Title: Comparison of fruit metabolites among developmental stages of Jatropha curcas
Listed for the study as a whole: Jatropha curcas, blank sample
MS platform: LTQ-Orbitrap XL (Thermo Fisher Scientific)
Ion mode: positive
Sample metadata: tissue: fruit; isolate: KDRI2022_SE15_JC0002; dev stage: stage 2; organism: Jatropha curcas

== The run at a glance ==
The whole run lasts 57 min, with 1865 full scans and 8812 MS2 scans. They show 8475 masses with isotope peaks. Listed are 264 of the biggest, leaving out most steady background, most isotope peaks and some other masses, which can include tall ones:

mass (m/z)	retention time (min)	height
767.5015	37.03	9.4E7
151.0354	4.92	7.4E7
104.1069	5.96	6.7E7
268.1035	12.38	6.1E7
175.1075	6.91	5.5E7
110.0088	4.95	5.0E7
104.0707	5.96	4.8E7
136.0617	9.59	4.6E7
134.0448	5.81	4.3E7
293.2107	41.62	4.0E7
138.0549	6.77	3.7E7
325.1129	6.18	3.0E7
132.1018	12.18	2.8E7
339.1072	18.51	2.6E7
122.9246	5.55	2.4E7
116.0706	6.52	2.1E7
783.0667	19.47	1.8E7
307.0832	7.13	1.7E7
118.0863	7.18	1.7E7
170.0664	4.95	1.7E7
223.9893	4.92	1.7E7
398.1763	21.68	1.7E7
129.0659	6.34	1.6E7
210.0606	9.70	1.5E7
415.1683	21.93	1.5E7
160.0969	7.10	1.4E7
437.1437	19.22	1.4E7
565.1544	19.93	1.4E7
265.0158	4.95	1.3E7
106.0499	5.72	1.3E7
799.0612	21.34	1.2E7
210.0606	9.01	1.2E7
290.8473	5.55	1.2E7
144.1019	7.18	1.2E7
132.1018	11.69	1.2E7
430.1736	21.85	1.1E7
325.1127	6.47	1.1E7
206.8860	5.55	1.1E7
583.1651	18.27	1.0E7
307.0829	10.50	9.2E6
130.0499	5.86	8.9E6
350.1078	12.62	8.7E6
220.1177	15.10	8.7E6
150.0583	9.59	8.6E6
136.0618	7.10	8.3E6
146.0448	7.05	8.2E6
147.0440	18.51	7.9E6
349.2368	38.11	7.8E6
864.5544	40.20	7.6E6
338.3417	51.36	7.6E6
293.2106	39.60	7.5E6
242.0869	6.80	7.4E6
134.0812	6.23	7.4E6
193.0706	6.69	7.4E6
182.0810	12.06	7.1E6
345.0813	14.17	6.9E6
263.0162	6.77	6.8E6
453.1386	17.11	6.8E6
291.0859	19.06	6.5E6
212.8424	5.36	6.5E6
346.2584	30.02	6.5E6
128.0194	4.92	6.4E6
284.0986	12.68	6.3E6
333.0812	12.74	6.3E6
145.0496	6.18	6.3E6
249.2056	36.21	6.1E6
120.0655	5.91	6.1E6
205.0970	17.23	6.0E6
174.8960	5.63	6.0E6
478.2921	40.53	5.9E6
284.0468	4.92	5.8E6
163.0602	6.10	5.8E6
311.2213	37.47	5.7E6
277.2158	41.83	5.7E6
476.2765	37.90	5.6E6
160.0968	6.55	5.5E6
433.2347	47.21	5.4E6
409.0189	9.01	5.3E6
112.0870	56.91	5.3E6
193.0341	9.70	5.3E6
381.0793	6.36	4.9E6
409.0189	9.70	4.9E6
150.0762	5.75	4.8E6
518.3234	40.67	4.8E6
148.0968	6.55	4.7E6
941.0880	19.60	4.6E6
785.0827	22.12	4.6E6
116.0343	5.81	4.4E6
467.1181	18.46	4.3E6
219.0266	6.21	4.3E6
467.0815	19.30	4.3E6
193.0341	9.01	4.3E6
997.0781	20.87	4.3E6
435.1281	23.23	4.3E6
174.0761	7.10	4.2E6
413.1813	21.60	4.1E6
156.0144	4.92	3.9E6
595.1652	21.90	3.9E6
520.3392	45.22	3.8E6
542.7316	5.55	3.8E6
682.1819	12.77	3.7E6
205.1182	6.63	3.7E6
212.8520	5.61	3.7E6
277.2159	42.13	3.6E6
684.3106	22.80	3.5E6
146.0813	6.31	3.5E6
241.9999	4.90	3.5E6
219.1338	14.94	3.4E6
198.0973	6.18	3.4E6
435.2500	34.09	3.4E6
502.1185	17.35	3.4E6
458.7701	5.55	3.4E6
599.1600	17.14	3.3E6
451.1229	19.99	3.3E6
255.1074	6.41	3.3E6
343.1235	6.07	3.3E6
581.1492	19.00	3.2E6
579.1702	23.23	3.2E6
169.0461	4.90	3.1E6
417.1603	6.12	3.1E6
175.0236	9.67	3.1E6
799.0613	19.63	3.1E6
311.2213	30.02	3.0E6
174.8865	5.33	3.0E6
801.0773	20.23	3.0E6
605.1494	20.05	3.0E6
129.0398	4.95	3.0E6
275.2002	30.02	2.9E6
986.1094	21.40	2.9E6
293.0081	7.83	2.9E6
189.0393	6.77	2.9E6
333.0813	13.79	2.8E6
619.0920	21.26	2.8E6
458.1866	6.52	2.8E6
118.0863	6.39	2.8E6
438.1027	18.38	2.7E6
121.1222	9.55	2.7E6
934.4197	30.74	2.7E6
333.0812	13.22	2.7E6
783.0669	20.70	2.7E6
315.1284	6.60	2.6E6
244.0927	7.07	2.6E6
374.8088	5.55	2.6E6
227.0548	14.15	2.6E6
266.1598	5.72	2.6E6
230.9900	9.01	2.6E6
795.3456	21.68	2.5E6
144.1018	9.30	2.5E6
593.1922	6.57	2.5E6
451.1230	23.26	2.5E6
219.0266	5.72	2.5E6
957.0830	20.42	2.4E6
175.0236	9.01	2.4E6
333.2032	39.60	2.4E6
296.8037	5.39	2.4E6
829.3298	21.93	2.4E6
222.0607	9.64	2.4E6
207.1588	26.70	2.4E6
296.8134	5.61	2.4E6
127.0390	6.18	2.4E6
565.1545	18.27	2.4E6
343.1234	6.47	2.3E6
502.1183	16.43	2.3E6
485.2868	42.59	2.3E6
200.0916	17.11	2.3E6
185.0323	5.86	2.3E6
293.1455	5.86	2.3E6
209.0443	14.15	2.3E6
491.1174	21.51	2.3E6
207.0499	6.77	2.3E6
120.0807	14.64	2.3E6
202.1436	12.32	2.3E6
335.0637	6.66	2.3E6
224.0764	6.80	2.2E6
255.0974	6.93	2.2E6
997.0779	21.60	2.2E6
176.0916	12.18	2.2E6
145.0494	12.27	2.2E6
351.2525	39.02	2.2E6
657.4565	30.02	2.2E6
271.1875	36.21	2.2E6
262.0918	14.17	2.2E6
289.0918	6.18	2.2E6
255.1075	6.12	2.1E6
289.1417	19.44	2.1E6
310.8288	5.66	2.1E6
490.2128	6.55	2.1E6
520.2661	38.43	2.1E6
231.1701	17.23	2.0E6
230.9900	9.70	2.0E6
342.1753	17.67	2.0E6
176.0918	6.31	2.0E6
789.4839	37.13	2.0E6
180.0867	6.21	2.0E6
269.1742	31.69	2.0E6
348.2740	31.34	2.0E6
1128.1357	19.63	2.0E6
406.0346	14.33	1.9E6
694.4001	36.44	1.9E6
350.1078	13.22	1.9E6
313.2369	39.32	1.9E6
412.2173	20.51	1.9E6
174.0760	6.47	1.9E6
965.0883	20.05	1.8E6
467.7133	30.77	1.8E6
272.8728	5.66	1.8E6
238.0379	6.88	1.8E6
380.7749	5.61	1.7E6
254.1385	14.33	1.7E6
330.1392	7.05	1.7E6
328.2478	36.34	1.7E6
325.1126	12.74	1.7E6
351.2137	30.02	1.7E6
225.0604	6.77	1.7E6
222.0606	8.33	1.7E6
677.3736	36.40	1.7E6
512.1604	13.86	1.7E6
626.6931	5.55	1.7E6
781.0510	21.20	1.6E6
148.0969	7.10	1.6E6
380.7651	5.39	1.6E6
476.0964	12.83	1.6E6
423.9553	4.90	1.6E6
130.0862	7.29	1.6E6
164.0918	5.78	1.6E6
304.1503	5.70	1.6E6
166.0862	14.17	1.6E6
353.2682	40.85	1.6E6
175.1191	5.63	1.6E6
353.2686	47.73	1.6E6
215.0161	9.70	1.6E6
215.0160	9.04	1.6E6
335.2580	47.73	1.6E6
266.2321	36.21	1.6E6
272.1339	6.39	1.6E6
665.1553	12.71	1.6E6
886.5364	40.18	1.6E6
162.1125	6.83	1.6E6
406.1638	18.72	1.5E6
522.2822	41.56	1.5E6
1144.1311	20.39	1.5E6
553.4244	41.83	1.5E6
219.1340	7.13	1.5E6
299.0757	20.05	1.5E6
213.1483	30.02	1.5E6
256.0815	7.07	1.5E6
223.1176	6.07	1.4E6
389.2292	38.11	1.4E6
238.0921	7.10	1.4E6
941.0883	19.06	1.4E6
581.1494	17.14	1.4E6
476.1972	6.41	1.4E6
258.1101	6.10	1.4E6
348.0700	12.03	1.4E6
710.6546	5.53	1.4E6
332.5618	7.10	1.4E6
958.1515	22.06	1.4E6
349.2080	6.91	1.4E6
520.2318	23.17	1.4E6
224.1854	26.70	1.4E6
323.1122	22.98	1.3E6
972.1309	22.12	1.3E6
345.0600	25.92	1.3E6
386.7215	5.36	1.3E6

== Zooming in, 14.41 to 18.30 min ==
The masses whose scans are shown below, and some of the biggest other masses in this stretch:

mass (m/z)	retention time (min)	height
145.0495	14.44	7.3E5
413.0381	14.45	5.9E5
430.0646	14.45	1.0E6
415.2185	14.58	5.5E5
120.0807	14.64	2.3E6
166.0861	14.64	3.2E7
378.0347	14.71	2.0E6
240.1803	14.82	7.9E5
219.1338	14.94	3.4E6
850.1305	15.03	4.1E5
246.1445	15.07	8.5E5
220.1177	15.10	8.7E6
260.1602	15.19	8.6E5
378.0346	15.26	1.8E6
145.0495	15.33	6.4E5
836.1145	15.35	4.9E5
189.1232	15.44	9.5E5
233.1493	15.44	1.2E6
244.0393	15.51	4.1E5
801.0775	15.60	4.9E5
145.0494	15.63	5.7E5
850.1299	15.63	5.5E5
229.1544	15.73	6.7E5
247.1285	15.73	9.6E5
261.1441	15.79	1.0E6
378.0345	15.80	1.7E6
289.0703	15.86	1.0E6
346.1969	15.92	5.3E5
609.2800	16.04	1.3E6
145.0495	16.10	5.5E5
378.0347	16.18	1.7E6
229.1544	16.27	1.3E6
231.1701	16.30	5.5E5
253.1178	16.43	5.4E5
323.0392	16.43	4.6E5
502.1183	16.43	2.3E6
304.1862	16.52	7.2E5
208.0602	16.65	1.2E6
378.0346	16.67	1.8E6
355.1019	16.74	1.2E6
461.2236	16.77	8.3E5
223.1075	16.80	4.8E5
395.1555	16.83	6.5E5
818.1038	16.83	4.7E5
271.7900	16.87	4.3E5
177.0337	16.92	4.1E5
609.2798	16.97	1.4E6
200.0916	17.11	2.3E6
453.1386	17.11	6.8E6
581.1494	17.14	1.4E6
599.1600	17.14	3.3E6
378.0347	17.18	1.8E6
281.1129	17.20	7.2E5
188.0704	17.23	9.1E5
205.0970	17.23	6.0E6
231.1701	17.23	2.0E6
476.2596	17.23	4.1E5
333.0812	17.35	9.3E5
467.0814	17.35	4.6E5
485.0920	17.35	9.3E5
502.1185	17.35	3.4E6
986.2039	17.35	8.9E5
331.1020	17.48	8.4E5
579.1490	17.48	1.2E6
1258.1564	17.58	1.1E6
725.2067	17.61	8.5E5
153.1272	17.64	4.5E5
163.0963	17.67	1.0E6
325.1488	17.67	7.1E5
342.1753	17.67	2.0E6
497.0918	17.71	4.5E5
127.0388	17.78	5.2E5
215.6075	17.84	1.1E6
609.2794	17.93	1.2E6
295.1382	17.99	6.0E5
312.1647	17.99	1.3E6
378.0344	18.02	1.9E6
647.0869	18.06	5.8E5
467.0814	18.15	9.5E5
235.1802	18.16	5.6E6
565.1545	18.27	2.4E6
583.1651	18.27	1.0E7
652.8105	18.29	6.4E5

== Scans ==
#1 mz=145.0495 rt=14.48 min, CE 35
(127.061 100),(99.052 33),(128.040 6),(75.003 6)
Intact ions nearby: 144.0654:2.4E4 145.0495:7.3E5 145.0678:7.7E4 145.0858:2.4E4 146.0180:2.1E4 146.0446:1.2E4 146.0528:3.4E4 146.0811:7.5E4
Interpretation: Best ion formula, uncertain: C6H9O4+. This scan alone may not settle the call. Some main peaks are unassigned, so the spectrum may be mixed.

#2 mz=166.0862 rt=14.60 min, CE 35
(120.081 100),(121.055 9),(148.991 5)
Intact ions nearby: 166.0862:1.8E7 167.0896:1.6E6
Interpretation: Composition C9H12NO2+; not identified further. Confidence 1.00.
Peaks: 120.081 C8H10N+ (CH2O2 lost)
Candidates for C9H11NO2 [M+H]+, with the chance of each: 10% Phenylalanine, NC(Cc1ccccc1)C(=O)O | 90% none of these

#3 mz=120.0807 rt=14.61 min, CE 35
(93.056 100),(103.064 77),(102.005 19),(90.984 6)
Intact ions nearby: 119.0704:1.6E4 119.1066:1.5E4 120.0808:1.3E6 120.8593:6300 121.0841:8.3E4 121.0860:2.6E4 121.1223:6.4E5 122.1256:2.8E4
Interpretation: Comes out with scan 2, which has this ion among its fragments, so it may be a piece formed before the scan. From this scan alone: Composition C8H10N+; not identified further. Possibly formed in the source. Confidence 0.98.

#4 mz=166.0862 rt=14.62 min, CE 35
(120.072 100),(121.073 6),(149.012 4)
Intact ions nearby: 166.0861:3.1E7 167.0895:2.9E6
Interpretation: Best ion formula, uncertain: C9H12NO2+. This scan alone may not settle the call. Some main peaks are unassigned, so the spectrum may be mixed.

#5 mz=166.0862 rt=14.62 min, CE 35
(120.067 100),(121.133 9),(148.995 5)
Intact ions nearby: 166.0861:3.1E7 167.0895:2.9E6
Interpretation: Composition C9H12NO2+; not identified further. This scan alone may not settle the call. Some main peaks are unassigned, so the spectrum may be mixed.

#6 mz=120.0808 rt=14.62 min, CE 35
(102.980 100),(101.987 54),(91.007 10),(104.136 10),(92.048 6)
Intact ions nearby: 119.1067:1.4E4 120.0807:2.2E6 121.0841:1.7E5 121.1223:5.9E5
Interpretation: Appears at about the same time as scan 2, which has this ion among its fragments, so it may be a piece broken off in the ion source. Without that clue: Composition C8H10N+; not identified further. Possibly formed in the source. Some main peaks are unassigned, so the spectrum may be mixed.

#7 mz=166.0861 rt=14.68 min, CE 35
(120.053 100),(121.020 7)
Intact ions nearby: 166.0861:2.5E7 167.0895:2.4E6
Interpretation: Best ion formula, uncertain: C9H12NO2+. Some main peaks are unassigned, so the spectrum may be mixed.

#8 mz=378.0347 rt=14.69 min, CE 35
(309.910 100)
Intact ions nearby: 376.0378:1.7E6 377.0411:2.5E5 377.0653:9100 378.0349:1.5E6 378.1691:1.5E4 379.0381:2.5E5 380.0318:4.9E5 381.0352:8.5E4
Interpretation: Reads as inorganic or metal-containing ion. This scan alone may not settle the call. Confidence 0.78.

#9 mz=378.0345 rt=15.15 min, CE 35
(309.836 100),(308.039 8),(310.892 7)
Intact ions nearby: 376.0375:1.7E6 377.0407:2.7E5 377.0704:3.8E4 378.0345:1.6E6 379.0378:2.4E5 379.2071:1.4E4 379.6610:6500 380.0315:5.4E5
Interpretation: Reads as inorganic or metal-containing ion. This scan alone may not settle the call. Confidence 0.78.

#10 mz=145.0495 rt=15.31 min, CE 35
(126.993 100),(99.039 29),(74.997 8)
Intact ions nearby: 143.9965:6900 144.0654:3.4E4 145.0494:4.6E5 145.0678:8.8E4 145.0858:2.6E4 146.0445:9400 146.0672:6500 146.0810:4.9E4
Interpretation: Best ion formula, uncertain: C6H9O4+. This scan alone may not settle the call. Some main peaks are unassigned, so the spectrum may be mixed.

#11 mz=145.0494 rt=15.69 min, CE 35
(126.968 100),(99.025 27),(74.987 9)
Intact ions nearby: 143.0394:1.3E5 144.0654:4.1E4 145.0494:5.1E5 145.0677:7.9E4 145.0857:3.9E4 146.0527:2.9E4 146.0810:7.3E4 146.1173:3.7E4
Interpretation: Best ion formula, uncertain: C6H9O4+. Some main peaks are unassigned, so the spectrum may be mixed.

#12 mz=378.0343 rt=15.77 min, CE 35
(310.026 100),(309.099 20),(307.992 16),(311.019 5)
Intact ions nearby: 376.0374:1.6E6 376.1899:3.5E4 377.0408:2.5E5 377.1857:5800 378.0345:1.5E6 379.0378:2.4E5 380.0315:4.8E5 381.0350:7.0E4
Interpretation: Reads as inorganic or metal-containing ion. This scan alone may not settle the call. Confidence 0.78.

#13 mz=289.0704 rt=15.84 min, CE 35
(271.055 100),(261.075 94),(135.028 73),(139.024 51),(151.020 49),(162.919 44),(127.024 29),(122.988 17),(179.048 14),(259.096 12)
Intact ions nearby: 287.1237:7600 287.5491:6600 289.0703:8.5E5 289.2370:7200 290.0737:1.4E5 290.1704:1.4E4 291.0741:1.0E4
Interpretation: Best ion formula, uncertain: C15H13O6+. The call may need more than this one scan.

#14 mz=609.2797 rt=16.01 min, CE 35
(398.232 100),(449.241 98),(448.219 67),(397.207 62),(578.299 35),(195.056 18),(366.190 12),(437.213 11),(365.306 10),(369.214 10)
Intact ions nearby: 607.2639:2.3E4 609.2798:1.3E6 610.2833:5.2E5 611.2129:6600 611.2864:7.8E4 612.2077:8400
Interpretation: [M+H]+ of C33H40N2O9; best candidate, uncertain: Reserpine, COC(=O)C1C2CC3c4[nH]c5cc(OC)ccc5c4CCN3CC2CC(OC(=O)c2cc(OC)c(OC)c(OC)c2)C1OC. This scan alone may not settle the call. Confidence 0.52.
Peaks: 195.056 C12H7N2O+ | 366.190 C19H28NO6+ | 398.232 C24H32NO4+ | 449.241 C27H33N2O4+
Candidates for C33H40N2O9 [M+H]+, with the chance of each: 52% Reserpine, COC(=O)C1C2CC3c4[nH]c5cc(OC)ccc5c4CCN3CC2CC(OC(=O)c2cc(OC)c(OC)c(OC)c2)C1OC | 7% Methoserpidine, COC(=O)C1C2CC3c4[nH]c5ccc(OC)cc5c4CCN3CC2CC(OC(=O)c2cc(OC)c(OC)c(OC)c2)C1OC | 41% none of these

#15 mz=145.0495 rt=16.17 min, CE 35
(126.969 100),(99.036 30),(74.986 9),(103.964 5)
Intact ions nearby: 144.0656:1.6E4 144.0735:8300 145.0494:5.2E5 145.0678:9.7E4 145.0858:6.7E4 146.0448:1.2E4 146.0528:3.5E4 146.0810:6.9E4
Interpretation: Best ion formula, uncertain: C6H9O4+. This scan alone may not settle the call. Some main peaks are unassigned, so the spectrum may be mixed.

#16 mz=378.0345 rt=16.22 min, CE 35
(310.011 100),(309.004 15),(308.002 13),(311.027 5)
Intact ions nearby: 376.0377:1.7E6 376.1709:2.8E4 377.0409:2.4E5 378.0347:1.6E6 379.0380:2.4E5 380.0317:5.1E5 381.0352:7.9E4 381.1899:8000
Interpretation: Reads as inorganic or metal-containing ion. This scan alone may not settle the call. Confidence 0.78.

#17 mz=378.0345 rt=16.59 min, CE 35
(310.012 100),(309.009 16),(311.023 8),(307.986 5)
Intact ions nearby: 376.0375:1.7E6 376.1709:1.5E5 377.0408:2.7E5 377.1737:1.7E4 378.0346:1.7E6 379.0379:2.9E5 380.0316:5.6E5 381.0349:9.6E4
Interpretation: Reads as inorganic or metal-containing ion. This scan alone may not settle the call. Confidence 0.78.

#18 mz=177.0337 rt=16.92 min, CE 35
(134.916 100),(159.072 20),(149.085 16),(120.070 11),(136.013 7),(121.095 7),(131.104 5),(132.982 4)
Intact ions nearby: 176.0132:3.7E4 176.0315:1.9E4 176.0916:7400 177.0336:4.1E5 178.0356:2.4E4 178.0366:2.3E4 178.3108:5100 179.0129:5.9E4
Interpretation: Reads as inorganic or metal-containing ion. This scan alone may not settle the call. Confidence 0.78.

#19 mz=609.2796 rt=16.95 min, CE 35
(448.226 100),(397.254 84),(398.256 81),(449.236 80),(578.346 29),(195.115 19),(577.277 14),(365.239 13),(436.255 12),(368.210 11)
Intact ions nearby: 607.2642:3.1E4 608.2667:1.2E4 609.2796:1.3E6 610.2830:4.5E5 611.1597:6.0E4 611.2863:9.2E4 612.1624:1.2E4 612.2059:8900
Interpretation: Best ion formula, uncertain: C33H41N2O9+. This scan alone may not settle the call.

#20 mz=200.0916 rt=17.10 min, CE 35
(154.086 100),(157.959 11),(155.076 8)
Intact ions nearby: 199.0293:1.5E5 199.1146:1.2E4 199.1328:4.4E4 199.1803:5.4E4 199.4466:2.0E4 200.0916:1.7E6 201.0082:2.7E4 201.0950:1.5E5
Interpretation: Composition C9H14NO4+; not identified further. Confidence 0.97.
Peaks: 154.086 C8H12NO2+ (CH2O2 lost)

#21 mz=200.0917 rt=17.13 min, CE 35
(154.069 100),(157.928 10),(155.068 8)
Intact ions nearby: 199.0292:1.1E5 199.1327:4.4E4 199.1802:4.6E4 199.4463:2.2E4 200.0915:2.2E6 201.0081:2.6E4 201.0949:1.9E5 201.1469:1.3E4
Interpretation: Composition C9H14NO4+; not identified further. This scan alone may not settle the call. Some main peaks are unassigned, so the spectrum may be mixed.

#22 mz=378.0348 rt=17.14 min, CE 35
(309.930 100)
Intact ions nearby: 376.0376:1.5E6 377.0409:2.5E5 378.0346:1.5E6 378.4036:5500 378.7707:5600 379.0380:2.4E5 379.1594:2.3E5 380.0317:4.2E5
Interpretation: Reads as inorganic or metal-containing ion. This scan alone may not settle the call. Confidence 0.78.

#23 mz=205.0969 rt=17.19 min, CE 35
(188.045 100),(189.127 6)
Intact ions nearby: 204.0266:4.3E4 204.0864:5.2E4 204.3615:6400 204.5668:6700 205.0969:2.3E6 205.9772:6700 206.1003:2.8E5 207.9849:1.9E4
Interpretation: Best ion formula, uncertain: C11H13N2O2+. This scan alone may not settle the call. Some main peaks are unassigned, so the spectrum may be mixed.

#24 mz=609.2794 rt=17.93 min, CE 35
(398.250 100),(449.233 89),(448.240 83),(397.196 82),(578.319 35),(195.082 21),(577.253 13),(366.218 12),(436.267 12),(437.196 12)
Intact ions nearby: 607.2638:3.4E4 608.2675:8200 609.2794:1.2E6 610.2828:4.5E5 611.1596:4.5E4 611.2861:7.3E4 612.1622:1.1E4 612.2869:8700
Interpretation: [M+H]+ of C33H40N2O9; best candidate, uncertain: Reserpine, COC(=O)C1C2CC3c4[nH]c5cc(OC)ccc5c4CCN3CC2CC(OC(=O)c2cc(OC)c(OC)c(OC)c2)C1OC. This scan alone may not settle the call. Confidence 0.52.
Peaks: 195.082 C14H11O+ | 449.233 C28H33O5+ | 577.253 C32H37N2O8+ (CH4O lost)
Candidates for C33H40N2O9 [M+H]+, with the chance of each: 52% Reserpine, COC(=O)C1C2CC3c4[nH]c5cc(OC)ccc5c4CCN3CC2CC(OC(=O)c2cc(OC)c(OC)c(OC)c2)C1OC | 5% Methoserpidine, COC(=O)C1C2CC3c4[nH]c5ccc(OC)cc5c4CCN3CC2CC(OC(=O)c2cc(OC)c(OC)c(OC)c2)C1OC | 43% none of these

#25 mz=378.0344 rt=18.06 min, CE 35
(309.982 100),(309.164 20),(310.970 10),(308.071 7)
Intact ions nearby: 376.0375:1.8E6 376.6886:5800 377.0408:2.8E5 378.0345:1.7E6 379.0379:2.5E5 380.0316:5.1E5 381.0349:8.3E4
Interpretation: Reads as inorganic or metal-containing ion. Confidence 0.65.

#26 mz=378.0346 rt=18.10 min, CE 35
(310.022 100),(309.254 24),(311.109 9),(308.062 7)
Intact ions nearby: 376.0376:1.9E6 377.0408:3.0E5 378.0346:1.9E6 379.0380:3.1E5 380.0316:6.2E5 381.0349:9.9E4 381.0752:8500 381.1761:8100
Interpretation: Reads as inorganic or metal-containing ion. This scan alone may not settle the call. Confidence 0.78.

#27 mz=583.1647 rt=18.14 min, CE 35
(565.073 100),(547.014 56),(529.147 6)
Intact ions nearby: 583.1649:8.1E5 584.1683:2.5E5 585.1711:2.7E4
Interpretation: Best ion formula, uncertain: C26H31O15+. This ion alone may not settle the call. Some main peaks are unassigned, so the spectrum may be mixed.

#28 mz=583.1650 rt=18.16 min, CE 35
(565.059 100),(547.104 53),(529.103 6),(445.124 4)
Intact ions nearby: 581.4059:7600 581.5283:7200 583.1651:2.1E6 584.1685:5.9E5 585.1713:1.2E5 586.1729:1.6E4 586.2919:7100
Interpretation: Best ion formula, uncertain: C26H31O15+. This ion alone may not settle the call. Some main peaks are unassigned, so the spectrum may be mixed.

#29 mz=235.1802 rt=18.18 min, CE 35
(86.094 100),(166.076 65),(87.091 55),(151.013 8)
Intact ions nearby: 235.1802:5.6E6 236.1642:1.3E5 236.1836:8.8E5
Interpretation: Best ion formula, uncertain: C14H23N2O+. Some main peaks are unassigned, so the spectrum may be mixed.

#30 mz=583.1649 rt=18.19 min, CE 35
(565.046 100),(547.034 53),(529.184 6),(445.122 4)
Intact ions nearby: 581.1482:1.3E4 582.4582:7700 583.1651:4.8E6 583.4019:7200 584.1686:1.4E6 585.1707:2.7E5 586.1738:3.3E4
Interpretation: Best ion formula, uncertain: C26H31O15+. This ion alone may not settle the call. Some main peaks are unassigned, so the spectrum may be mixed.

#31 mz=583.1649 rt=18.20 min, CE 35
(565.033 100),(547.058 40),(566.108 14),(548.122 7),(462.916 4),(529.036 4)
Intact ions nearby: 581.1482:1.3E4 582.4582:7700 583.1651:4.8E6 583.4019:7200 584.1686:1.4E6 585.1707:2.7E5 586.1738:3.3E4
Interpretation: Best ion formula, uncertain: C26H31O15+. This ion alone may not settle the call. Some main peaks are unassigned, so the spectrum may be mixed.

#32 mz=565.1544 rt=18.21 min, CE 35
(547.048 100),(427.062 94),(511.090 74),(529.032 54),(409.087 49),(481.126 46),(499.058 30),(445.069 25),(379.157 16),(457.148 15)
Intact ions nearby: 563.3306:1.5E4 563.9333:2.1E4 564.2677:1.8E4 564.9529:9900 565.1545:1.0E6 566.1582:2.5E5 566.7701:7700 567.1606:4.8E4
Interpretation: Best ion formula, uncertain: C26H29O14+. This scan alone may not settle the call. Some main peaks are unassigned, so the spectrum may be mixed.

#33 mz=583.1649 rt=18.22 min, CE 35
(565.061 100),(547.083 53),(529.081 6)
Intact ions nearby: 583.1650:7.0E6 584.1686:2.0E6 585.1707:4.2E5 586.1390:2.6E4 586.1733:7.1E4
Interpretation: Best ion formula, uncertain: C26H31O15+. This ion alone may not settle the call. Some main peaks are unassigned, so the spectrum may be mixed.

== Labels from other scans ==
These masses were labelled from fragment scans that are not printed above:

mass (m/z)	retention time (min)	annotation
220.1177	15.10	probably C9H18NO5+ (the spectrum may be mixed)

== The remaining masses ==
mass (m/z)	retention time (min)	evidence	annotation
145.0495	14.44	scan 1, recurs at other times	tentatively C6H9O4+ (the spectrum may be mixed) (perhaps background, or a peak's tail)
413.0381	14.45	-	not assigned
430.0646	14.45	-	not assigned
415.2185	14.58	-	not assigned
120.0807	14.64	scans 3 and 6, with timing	C8H10N+, probably an in-source fragment of the molecule that gives 166.0861 (C9H12NO2+)
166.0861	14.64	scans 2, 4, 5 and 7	C9H12NO2+
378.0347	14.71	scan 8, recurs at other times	probably an inorganic or metal-containing ion (perhaps background, or a peak's tail)
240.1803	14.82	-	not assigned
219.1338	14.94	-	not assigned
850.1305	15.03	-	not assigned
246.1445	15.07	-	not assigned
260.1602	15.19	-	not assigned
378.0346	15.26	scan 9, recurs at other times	probably an inorganic or metal-containing ion (perhaps background, or a peak's tail)
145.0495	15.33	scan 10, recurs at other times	tentatively C6H9O4+ (the spectrum may be mixed) (perhaps background, or a peak's tail)
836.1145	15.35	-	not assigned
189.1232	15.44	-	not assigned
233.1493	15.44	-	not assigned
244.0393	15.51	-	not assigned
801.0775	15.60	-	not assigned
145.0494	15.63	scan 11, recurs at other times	tentatively C6H9O4+ (the spectrum may be mixed) (perhaps background, or a peak's tail)
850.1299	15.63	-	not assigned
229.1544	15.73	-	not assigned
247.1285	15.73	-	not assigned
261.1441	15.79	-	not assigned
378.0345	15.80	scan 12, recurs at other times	probably an inorganic or metal-containing ion (perhaps background, or a peak's tail)
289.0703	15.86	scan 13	tentatively C15H13O6+
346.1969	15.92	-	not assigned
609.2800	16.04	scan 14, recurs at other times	tentatively Reserpine, C33H40N2O9 [M+H]+, often an added standard (perhaps background, or a peak's tail)
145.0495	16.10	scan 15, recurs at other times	tentatively C6H9O4+ (the spectrum may be mixed) (perhaps background, or a peak's tail)
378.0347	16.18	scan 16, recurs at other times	probably an inorganic or metal-containing ion (perhaps background, or a peak's tail)
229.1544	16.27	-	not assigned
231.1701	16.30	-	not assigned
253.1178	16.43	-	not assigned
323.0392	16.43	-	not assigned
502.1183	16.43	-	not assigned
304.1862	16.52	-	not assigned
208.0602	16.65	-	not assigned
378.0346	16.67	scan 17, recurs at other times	probably an inorganic or metal-containing ion (perhaps background, or a peak's tail)
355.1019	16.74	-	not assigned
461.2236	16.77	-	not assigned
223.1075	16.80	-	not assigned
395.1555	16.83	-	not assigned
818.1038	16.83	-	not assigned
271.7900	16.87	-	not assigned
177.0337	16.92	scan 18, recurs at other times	probably an inorganic or metal-containing ion (perhaps background, or a peak's tail)
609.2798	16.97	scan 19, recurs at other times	tentatively C33H41N2O9+ (perhaps background, or a peak's tail)
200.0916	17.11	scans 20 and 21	C9H14NO4+
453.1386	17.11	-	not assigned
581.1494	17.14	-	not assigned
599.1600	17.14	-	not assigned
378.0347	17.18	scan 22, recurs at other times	probably an inorganic or metal-containing ion (perhaps background, or a peak's tail)
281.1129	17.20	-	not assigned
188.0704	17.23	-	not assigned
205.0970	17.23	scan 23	tentatively C11H13N2O2+ (the spectrum may be mixed)
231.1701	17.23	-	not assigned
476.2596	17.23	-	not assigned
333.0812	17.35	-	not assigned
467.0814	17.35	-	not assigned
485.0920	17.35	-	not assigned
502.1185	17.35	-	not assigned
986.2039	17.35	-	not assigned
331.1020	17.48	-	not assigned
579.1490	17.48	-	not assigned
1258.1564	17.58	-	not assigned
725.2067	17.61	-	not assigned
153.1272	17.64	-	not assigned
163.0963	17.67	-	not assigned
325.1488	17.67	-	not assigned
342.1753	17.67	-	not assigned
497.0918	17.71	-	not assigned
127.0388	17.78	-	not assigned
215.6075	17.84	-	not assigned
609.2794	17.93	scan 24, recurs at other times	tentatively Reserpine, C33H40N2O9 [M+H]+, often an added standard (perhaps background, or a peak's tail)
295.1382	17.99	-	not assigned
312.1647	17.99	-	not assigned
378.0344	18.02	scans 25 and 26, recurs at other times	probably an inorganic or metal-containing ion (perhaps background, or a peak's tail)
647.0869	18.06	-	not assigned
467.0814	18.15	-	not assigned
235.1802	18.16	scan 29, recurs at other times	tentatively C14H23N2O+ (the spectrum may be mixed) (perhaps background, or a peak's tail)
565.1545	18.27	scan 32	tentatively C26H29O14+ (the spectrum may be mixed)
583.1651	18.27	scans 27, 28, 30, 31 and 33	tentatively C26H31O15+ (the spectrum may be mixed)
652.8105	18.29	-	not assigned